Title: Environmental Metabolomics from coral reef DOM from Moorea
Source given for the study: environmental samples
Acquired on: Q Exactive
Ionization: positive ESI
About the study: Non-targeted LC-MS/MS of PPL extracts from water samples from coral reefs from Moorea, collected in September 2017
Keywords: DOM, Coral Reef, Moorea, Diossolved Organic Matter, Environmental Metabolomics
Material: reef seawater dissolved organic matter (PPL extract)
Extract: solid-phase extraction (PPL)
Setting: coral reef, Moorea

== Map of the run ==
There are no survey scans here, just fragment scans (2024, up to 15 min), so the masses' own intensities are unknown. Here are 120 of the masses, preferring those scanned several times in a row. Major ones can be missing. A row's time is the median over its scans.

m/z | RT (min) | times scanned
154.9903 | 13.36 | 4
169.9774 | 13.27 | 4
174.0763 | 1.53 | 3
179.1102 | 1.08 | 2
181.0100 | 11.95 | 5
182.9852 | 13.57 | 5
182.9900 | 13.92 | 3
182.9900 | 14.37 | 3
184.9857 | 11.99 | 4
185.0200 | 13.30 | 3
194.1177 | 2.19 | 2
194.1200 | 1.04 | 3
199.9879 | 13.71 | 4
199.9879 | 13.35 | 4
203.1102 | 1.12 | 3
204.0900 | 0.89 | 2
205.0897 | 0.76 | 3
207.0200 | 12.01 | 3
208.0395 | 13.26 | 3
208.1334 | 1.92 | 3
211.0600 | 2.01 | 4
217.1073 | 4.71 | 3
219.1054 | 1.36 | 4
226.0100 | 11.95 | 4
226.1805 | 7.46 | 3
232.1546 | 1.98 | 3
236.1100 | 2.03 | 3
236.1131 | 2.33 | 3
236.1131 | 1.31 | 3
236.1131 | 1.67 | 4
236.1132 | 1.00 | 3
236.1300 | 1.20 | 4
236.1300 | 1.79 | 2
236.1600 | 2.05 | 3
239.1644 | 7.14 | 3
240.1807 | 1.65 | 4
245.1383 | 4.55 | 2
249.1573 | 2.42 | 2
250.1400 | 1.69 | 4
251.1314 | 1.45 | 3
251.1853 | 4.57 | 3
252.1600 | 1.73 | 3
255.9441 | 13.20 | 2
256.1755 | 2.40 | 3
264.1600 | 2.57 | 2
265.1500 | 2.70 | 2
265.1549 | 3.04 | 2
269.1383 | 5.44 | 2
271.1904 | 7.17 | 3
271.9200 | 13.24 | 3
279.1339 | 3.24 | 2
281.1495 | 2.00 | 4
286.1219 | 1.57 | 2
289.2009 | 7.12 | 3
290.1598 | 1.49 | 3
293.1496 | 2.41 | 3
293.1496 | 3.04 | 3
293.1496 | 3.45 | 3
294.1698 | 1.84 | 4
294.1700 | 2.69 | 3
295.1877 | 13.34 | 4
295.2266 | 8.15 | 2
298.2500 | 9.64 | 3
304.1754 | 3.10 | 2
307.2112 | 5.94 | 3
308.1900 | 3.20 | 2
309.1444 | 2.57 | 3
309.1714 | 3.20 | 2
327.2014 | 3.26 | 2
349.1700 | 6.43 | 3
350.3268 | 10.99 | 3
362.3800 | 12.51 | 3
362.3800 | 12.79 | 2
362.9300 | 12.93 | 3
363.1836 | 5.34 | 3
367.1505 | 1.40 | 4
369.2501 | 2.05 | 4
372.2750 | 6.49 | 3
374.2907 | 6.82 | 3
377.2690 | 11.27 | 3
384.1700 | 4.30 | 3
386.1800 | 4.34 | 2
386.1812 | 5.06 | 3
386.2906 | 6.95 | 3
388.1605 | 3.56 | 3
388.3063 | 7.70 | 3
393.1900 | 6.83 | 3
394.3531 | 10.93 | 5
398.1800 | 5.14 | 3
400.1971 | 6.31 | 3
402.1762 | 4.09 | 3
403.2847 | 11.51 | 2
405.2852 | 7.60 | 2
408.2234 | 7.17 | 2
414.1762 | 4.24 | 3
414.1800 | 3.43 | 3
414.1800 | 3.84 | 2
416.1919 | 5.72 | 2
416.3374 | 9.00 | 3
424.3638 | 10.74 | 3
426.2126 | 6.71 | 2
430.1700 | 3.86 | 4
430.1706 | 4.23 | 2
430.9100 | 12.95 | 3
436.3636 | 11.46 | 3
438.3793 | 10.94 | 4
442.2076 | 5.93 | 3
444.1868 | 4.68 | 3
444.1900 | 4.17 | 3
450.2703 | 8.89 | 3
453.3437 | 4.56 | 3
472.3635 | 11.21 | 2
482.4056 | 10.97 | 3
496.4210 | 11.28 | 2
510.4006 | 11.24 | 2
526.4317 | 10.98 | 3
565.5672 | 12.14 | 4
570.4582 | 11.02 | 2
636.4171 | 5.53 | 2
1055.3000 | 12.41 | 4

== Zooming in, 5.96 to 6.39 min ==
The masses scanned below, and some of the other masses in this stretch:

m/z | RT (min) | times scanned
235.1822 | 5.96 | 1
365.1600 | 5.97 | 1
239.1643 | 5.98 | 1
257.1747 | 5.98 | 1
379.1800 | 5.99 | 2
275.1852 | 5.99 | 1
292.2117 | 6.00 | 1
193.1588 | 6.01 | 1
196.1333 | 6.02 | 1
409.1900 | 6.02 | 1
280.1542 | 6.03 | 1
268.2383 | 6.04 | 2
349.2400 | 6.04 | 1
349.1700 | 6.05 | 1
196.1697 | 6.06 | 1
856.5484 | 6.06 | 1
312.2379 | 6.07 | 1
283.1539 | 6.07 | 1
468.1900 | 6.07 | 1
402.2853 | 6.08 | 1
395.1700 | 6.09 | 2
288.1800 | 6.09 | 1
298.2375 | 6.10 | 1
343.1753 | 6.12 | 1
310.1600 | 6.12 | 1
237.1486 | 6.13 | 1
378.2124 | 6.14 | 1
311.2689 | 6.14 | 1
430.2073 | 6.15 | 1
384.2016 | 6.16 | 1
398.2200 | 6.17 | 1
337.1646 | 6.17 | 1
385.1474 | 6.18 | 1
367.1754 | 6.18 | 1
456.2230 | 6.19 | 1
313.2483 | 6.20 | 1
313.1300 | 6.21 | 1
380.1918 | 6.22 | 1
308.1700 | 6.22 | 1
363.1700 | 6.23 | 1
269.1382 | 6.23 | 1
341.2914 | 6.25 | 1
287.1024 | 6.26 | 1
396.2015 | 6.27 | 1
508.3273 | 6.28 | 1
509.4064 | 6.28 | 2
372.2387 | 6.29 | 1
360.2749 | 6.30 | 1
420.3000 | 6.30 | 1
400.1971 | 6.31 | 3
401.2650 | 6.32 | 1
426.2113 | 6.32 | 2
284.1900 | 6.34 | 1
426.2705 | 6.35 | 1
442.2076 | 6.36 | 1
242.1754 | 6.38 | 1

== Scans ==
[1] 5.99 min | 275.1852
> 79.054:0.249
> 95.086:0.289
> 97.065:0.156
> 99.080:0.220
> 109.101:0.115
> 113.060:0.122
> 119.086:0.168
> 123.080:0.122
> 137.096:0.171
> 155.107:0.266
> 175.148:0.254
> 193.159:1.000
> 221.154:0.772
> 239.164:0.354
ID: Likely formula C14H26O5 ([M+H]+, ion C14H27O5+).
Fragment ions:
239.164: C14H23O3+ (loss of 2 H2O)
221.154: C14H21O2+ (loss of 3 H2O)
193.159: C13H21O+
175.148: C13H19+
155.107: C9H15O2+
137.096: C9H13O+
123.080: C8H11O+
119.086: C9H11+
113.060: C6H9O2+
109.101: C8H13+
99.080: C6H11O+
97.065: C6H9O+
95.086: C7H11+
79.054: C6H7+

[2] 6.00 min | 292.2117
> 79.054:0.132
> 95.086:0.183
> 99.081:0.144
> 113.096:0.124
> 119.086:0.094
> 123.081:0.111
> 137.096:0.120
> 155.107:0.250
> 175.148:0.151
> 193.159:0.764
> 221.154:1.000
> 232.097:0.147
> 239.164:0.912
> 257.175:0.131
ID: Comes out with scan 1, and together they fit one molecule, C14H26O5, as [M+H]+ there and [M+NH4]+ here. So this ion is probably C14H30NO5+.
Fragment ions:
257.175: C14H25O4+ (loss of H2O + NH3)
239.164: C14H23O3+ (loss of 2 H2O + NH3)
221.154: C14H21O2+
193.159: C13H21O+
175.148: C13H19+
155.107: C9H15O2+
137.096: C9H13O+
123.081: C8H11O+
119.086: C9H11+
113.096: C7H13O+
99.081: C6H11O+
95.086: C7H11+
79.054: C6H7+

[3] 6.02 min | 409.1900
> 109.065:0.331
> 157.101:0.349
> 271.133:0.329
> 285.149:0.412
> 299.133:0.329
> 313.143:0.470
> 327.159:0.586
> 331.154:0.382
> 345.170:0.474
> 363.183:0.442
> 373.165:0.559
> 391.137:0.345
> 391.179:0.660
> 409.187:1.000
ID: Reads as calcium adduct ion (CaC17H36NO5Cl+).

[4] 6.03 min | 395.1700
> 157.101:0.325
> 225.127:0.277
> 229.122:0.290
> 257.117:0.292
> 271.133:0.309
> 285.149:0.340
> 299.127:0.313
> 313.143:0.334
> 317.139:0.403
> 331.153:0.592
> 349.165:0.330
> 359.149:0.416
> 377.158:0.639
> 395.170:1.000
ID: Likely formula C20H26O8 ([M+H]+, ion C20H27O8+).
Fragment ions:
395.170: C20H27O8+ precursor
359.149: C20H23O6+ (loss of 2 H2O)
349.165: C19H25O6+ (loss of CH2O2)
331.153: C19H23O5+ (loss of CH2O2 + H2O)
317.139: C18H21O5+ (loss of C2H6O3)
313.143: C19H21O4+
299.127: C18H19O4+
285.149: C18H21O3+
271.133: C17H19O3+
257.117: C16H17O3+
229.122: C15H17O2+
225.127: C16H17O+
157.101: C12H13+

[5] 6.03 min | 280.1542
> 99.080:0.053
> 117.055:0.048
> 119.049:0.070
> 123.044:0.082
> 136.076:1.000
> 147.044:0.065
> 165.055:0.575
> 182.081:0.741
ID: C15H21NO4, [M+H]+, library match (level 2). SMILES CCCCCC(=O)NC(Cc1ccc(O)cc1)C(=O)O.
Fragment ions:
182.081: C9H12NO3+ (loss of C6H10O)
165.055: C9H9O3+
147.044: C9H7O2+
136.076: C8H10NO+ tyrosine immonium
123.044: C7H7O2+
119.049: C8H7O+
99.080: C6H11O+

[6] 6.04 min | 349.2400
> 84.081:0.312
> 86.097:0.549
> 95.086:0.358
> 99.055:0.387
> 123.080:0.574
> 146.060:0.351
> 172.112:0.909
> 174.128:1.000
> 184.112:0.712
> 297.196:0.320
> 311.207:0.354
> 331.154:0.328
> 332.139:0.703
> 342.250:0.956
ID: Fragments with one fitting formula: 174.128 C12H16N+, 172.112 C12H14N+, 123.080 C8H11O+, 99.055 C4H7N2O+, 95.086 C7H11+, 86.097 C5H12N+, 84.081 C5H10N+.

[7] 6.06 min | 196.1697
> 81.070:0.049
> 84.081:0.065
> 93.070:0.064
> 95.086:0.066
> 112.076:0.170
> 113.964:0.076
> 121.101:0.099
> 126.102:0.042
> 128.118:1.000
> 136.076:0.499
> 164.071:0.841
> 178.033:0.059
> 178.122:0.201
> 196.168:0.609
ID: Best ion formula, uncertain: C12H22NO+. The call may need more than this one scan.

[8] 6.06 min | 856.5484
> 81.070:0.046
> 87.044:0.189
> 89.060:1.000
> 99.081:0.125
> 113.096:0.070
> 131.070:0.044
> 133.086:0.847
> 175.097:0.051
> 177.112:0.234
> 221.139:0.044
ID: Best ion formula, uncertain: C38H82NO19+.
Fragment ions:
221.139: C10H21O5+
177.112: C8H17O4+
175.097: C8H15O4+
133.086: C6H13O3+
131.070: C6H11O3+
113.096: C7H13O+
99.081: C6H11O+
89.060: C4H9O2+
87.044: C4H7O2+
81.070: C6H9+
Chance of each structure for C38H78O19 [M+NH4]+:
CCC(CO)(COCCOCCOCCOCCOCCOCCOCCOCCO)COCCOCCOCCOCCOCCOCCOCCOCCO (in silico) (0.08)
OCCOCCOCCOCCOCCOCCOCCOCCOCCCCOCCOCCOCCOCCOCCOCCOCCOCCOCCO (0.04)
none of these (0.88)

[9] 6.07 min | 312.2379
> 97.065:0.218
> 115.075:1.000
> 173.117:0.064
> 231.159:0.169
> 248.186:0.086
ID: Fragments with one fitting formula: 97.065 C6H9O+.

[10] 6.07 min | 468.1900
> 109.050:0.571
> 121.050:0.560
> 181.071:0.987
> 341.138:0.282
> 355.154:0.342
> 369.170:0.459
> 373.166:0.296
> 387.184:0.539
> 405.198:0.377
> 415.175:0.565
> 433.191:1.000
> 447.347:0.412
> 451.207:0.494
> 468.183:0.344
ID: Fragments with one fitting formula: 121.050 C4H9O4+, 109.050 C3H9O4+.

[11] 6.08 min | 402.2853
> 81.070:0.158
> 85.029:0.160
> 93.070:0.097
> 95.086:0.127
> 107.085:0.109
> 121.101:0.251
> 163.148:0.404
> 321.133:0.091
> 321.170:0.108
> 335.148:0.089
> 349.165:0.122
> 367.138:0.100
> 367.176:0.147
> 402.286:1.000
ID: Likely formula C21H36O6 ([M+NH4]+, ion C21H40NO6+).
Fragment ions:
402.286: C21H40NO6+ precursor
163.148: C12H19+
121.101: C9H13+
107.085: C8H11+
95.086: C7H11+
93.070: C7H9+
85.029: C4H5O2+
81.070: C6H9+

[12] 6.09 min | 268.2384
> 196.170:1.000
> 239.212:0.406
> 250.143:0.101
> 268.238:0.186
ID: Ranked ion formulas (unconfirmed): C15H30N3O+, score 0.78. Assuming C15H30N3O+: peaks explained: 239.212 C14H27N2O+, 196.170 C12H22NO+.

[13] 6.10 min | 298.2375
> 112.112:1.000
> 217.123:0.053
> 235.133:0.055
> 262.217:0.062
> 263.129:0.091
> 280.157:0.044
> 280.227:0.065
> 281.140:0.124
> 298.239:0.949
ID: Best ion formula, uncertain: C17H32NO3+.
Fragment ions:
298.239: C17H32NO3+ precursor
280.227: C17H30NO2+ (loss of H2O)
262.217: C17H28NO+ (loss of 2 H2O)
112.112: C7H14N+

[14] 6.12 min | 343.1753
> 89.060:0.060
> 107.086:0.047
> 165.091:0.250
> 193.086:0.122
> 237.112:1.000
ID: Likely formula C17H26O7 ([M+H]+, ion C17H27O7+).
Fragment ions:
237.112: C13H17O4+
193.086: C11H13O3+
165.091: C10H13O2+
107.086: C8H11+
89.060: C4H9O2+

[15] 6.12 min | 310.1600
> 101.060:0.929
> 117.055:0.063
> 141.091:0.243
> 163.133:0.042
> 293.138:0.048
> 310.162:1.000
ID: Fragments with one fitting formula: 141.091 C8H13O2+, 117.055 C5H9O3+, 101.060 C5H9O2+.

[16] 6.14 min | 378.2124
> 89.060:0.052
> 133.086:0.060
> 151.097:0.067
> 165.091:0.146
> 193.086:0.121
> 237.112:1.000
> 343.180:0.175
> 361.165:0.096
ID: Likely formula C17H28O8 ([M+NH4]+, ion C17H32NO8+). Some main peaks are unassigned, so the spectrum may be mixed.

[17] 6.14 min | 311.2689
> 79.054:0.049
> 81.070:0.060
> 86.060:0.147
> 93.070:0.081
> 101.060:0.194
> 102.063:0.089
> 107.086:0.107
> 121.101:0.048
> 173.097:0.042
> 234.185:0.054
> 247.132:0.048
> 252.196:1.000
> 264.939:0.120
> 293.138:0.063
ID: The ion is C18H35N2O2+. This scan alone may not settle the call.
Fragment ions:
252.196: C15H26NO2+ (loss of C3H9N)
234.185: C15H24NO+
121.101: C9H13+
107.086: C8H11+
101.060: C5H9O2+
93.070: C7H9+
86.060: C4H8NO+
81.070: C6H9+
79.054: C6H7+

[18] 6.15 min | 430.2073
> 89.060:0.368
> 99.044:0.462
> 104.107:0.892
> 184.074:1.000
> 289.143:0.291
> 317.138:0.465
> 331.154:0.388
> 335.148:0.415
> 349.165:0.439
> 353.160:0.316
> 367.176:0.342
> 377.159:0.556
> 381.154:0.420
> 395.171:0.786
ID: Ranked ion formulas (unconfirmed): C20H32NO9+, score 0.85. Assuming C20H32NO9+: assigned product ions: 395.171 C20H27O8+, 381.154 C19H25O8+, 377.159 C20H25O7+, 367.176 C19H27O7+, 353.160 C18H25O7+, 349.165 C19H25O6+, 335.148 C18H23O6+, 331.154 C19H23O5+, 317.138 C18H21O5+, 289.143 C17H21O4+, 99.044 C5H7O2+, 89.060 C4H9O2+.

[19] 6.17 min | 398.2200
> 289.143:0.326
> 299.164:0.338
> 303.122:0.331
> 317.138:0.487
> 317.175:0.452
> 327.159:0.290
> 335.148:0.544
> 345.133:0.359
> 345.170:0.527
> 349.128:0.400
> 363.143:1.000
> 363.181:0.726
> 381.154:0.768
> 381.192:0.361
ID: Unassigned.

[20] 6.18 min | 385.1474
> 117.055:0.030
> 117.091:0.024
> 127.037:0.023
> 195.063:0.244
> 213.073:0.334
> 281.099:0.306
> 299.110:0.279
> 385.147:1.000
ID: Likely CC(O)CC(=O)OC(C)CC(=O)OC(C)CC(=O)OC(C)CC(=O)O (C16H26O9, [M+Na]+).
Fragment ions:
385.147: C16H26NaO9+ precursor
299.110: C12H20NaO7+ (loss of C4H6O2)
281.099: C12H18NaO6+
213.073: C8H14NaO5+
195.063: C8H12NaO4+
127.037: C4H8NaO3+
117.091: C6H13O2+
117.055: C5H9O3+
Chance of each structure for C16H26O9 [M+Na]+:
CC(O)CC(=O)OC(C)CC(=O)OC(C)CC(=O)OC(C)CC(=O)O (0.78)
none of these (0.22)

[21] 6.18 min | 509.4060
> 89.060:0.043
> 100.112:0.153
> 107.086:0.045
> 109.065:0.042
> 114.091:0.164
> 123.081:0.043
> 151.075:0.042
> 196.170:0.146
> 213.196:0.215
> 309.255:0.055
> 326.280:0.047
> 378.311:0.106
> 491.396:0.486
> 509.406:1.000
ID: Best ion formula, uncertain: C28H53N4O4+.
Fragment ions:
509.406: C28H53N4O4+ precursor
491.396: C28H51N4O3+ (loss of H2O)
378.311: C22H40N3O2+
326.280: C18H36N3O2+
309.255: C18H33N2O2+
213.196: C12H25N2O+
196.170: C12H22NO+
151.075: C9H11O2+
123.081: C8H11O+
114.091: C6H12NO+
109.065: C7H9O+
107.086: C8H11+
100.112: C6H14N+

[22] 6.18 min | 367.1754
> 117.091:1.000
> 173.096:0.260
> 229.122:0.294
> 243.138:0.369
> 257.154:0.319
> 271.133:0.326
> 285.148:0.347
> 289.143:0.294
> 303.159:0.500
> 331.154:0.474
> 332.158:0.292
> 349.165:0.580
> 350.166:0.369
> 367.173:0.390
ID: The ion is C19H27O7+.
Fragment ions:
367.173: C19H27O7+ precursor
349.165: C19H25O6+ (loss of H2O)
331.154: C19H23O5+ (loss of 2 H2O)
303.159: C18H23O4+ (loss of CH2O2 + H2O)
289.143: C17H21O4+ (loss of C2H6O3)
285.148: C18H21O3+
271.133: C17H19O3+
257.154: C17H21O2+
243.138: C16H19O2+
229.122: C15H17O2+
173.096: C12H13O+
117.091: C6H13O2+

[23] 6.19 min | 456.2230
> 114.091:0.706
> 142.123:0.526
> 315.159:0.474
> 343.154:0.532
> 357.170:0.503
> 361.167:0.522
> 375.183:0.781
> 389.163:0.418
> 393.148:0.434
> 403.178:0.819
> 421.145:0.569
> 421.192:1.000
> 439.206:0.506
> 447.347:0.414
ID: The ion is C22H34NO9+. This scan alone may not settle the call.

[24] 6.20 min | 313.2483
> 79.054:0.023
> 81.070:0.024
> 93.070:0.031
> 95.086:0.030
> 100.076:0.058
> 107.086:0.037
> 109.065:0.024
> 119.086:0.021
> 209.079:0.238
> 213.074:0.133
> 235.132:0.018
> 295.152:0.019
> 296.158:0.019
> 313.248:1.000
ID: Fragments with one fitting formula: 119.086 C9H11+, 109.065 C7H9O+, 107.086 C8H11+, 100.076 C5H10NO+, 95.086 C7H11+, 93.070 C7H9+, 81.070 C6H9+, 79.054 C6H7+.

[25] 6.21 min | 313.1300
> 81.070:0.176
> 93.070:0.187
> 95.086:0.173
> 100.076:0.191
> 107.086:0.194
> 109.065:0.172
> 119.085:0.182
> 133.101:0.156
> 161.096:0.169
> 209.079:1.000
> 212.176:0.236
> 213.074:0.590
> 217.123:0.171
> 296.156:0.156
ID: Fragments with one fitting formula: 133.101 C10H13+, 119.085 C9H11+, 109.065 C7H9O+, 107.086 C8H11+, 100.076 C5H10NO+, 95.086 C7H11+, 93.070 C7H9+, 81.070 C6H9+.

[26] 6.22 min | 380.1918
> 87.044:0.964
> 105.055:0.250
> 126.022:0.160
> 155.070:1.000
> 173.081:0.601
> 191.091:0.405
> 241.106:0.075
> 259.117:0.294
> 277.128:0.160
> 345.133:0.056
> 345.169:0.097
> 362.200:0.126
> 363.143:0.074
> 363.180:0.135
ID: Comes out with scan 20, and together they fit one molecule, C16H26O9, as [M+Na]+ there and [M+NH4]+ here. Tentatively CC(O)CC(=O)OC(C)CC(=O)OC(C)CC(=O)OC(C)CC(=O)O (C16H26O9, [M+NH4]+).
Fragment ions:
277.128: C12H21O7+
259.117: C12H19O6+
191.091: C8H15O5+
173.081: C8H13O4+
155.070: C8H11O3+
105.055: C4H9O3+
87.044: C4H7O2+
Chance of each structure for C16H26O9 [M+NH4]+:
CC(O)CC(=O)OC(C)CC(=O)OC(C)CC(=O)OC(C)CC(=O)O (0.70)
none of these (0.30)

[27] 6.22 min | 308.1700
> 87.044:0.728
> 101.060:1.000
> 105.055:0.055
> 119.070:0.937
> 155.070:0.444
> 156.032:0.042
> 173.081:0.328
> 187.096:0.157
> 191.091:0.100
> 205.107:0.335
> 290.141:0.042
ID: Tentatively COC(=O)CC(C)OC(=O)CC(C)OC(=O)CC(C)O (C13H22O7, [M+NH4]+).
Fragment ions:
205.107: C9H17O5+
191.091: C8H15O5+
187.096: C9H15O4+
173.081: C8H13O4+
155.070: C8H11O3+
119.070: C5H11O3+
105.055: C4H9O3+
101.060: C5H9O2+
87.044: C4H7O2+
Chance of each structure for C13H22O7 [M+NH4]+:
COC(=O)CC(C)OC(=O)CC(C)OC(=O)CC(C)O (0.51)
none of these (0.49)

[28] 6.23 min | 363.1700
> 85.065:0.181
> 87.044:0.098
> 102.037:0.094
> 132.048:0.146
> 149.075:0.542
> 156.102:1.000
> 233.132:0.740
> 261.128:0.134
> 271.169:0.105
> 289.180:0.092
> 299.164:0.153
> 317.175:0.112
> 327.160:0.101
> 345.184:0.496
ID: Ranked ion formulas (unconfirmed): C14H27N4O5S+, score 0.12. Fragments with one fitting formula: 156.102 C8H14NO2+, 87.044 C4H7O2+, 85.065 C5H9O+.

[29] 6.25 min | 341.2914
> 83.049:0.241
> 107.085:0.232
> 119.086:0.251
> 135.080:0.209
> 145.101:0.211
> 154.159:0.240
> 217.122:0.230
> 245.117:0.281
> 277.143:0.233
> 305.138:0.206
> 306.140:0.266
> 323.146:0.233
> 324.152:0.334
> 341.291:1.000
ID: Best ion formula, uncertain: C18H37N4O2+. This scan alone may not settle the call.
Fragment ions:
341.291: C18H37N4O2+ precursor
154.159: C10H20N+
145.101: C11H13+
135.080: C9H11O+
119.086: C9H11+
107.085: C8H11+
83.049: C5H7O+

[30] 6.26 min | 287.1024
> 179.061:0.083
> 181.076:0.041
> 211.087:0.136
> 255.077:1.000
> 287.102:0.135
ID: Likely formula C15H14N2O4 ([M+H]+, ion C15H15N2O4+).
Fragment ions:
287.102: C15H15N2O4+ precursor
255.077: C14H11N2O3+ (loss of CH4O)
211.087: C13H11N2O+ (loss of C2H4O3)
181.076: C12H9N2+
179.061: C12H7N2+
Chance of each structure for C15H14N2O4 [M+H]+:
COC(OC)c1nc(C(=O)O)cc2c1[nH]c1ccccc12 (in silico) (0.14)
none of these (0.86)

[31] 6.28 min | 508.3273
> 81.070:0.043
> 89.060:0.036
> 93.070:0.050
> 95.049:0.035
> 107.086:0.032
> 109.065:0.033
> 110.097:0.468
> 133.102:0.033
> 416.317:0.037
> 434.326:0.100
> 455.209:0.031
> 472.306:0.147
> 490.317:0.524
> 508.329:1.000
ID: The ion is C28H46NO7+.
Fragment ions:
508.329: C28H46NO7+ precursor
490.317: C28H44NO6+ (loss of H2O)
472.306: C28H42NO5+ (loss of 2 H2O)
434.326: C26H44NO4+ (loss of C2H2O3)
416.317: C26H42NO3+ (loss of C2H4O4)
133.102: C10H13+
110.097: C7H12N+
109.065: C7H9O+
107.086: C8H11+
95.049: C6H7O+
93.070: C7H9+
81.070: C6H9+

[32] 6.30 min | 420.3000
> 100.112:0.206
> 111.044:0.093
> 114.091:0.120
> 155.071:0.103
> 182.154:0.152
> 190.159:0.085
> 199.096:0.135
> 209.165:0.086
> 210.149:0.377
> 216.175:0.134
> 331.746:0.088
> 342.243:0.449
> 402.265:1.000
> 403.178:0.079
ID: Fragments with one fitting formula: 155.071 C8H11O3+, 114.091 C6H12NO+, 111.044 C6H7O2+, 100.112 C6H14N+.

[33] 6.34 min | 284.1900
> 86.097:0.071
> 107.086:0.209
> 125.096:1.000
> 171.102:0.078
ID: Fragments with one fitting formula: 107.086 C8H11+, 86.097 C5H12N+.

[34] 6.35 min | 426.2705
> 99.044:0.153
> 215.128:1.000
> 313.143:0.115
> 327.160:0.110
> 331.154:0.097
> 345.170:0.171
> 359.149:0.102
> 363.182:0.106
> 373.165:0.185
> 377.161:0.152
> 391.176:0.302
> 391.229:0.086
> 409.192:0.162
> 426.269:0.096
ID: Likely formula C19H36O9 ([M+NH4]+, ion C19H40NO9+). Some main peaks are unassigned, so the spectrum may be mixed.

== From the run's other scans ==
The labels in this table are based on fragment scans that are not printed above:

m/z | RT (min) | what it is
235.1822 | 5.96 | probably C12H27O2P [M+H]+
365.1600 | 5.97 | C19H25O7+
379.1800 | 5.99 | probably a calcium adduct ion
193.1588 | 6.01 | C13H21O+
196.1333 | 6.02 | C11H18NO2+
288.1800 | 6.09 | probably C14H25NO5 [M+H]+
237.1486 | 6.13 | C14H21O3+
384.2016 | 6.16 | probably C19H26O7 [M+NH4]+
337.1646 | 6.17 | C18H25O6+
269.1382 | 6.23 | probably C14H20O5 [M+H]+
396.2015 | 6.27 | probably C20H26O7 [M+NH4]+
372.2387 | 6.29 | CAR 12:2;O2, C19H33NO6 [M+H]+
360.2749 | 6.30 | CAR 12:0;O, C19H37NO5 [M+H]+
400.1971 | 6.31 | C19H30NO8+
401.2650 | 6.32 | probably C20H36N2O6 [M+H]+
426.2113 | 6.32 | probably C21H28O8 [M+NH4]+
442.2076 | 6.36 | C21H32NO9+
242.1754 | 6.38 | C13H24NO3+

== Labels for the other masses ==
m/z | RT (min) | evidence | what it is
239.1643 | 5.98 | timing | probably [M+H-2H2O]+ of the molecule that gives 275.1852 (C14H26O5)
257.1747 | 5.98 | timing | probably [M+H-H2O]+ of the molecule that gives 275.1852 (C14H26O5)
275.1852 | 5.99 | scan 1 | probably C14H26O5 [M+H]+
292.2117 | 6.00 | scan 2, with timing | probably [M+NH4]+ of the molecule that gives 275.1852 (C14H26O5)
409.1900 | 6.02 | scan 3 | probably a calcium adduct ion
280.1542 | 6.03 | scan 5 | putatively CCCCCC(=O)NC(Cc1ccc(O)cc1)C(=O)O, C15H21NO4 [M+H]+
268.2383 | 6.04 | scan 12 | unassigned
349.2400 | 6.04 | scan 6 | unassigned
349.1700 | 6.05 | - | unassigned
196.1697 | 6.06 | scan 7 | tentatively C12H22NO+
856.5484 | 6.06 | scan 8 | tentatively C38H82NO19+, in a PEG-type series, so probably a contaminant
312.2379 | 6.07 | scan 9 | unassigned
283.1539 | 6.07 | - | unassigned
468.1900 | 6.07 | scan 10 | unassigned
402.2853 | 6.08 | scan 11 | probably C21H36O6 [M+NH4]+
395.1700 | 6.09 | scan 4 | probably C20H26O8 [M+H]+
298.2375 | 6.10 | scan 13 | tentatively C17H32NO3+
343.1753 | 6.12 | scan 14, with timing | probably [M+H-H2O]+ of the molecule that gives 378.2124 (C17H28O8)
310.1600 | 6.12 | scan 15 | unassigned
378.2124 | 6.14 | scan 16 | probably C17H28O8 [M+NH4]+ (the spectrum may be mixed)
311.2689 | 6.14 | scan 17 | probably C18H35N2O2+
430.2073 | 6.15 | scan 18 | unassigned
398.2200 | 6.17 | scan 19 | unassigned
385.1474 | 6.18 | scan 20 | likely CC(O)CC(=O)OC(C)CC(=O)OC(C)CC(=O)OC(C)CC(=O)O, C16H26O9 [M+Na]+
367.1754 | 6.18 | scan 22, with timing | probably [M+H]+ of the molecule that gives 384.2016 (C19H26O7)
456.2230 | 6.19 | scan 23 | probably C22H34NO9+
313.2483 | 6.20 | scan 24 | unassigned
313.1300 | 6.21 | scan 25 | unassigned
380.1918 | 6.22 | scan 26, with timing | probably [M+NH4]+ of the molecule that gives 385.1474 (C16H26O9)
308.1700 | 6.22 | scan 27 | tentatively COC(=O)CC(C)OC(=O)CC(C)OC(=O)CC(C)O, C13H22O7 [M+NH4]+
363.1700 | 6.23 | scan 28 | unassigned
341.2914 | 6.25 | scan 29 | tentatively C18H37N4O2+
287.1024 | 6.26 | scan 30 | probably C15H14N2O4 [M+H]+
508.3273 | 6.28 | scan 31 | C28H46NO7+
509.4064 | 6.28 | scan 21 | tentatively C28H53N4O4+
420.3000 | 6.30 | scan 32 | unassigned
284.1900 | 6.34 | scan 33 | unassigned
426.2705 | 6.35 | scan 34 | probably C19H36O9 [M+NH4]+ (the spectrum may be mixed), in a PEG-type series, so probably a contaminant

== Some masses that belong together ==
- At 5.99 min, 4 masses probably come from one molecule, C14H26O5: 275.1852 [M+H]+, 292.2117 [M+NH4]+, 257.1747 [M+H-H2O]+ and 239.1643 [M+H-2H2O]+.
- At 6.14 min, 2 masses probably come from one molecule, C17H28O8: 378.2124 [M+NH4]+ and 343.1753 [M+H-H2O]+.
- At 6.16 min, 2 masses probably come from one molecule, C19H26O7: 384.2016 [M+NH4]+ and 367.1754 [M+H]+.
- At 6.18 min, 2 masses probably come from one molecule, likely CC(O)CC(=O)OC(C)CC(=O)OC(C)CC(=O)OC(C)CC(=O)O (C16H26O9): 385.1474 [M+Na]+ and 380.1918 [M+NH4]+.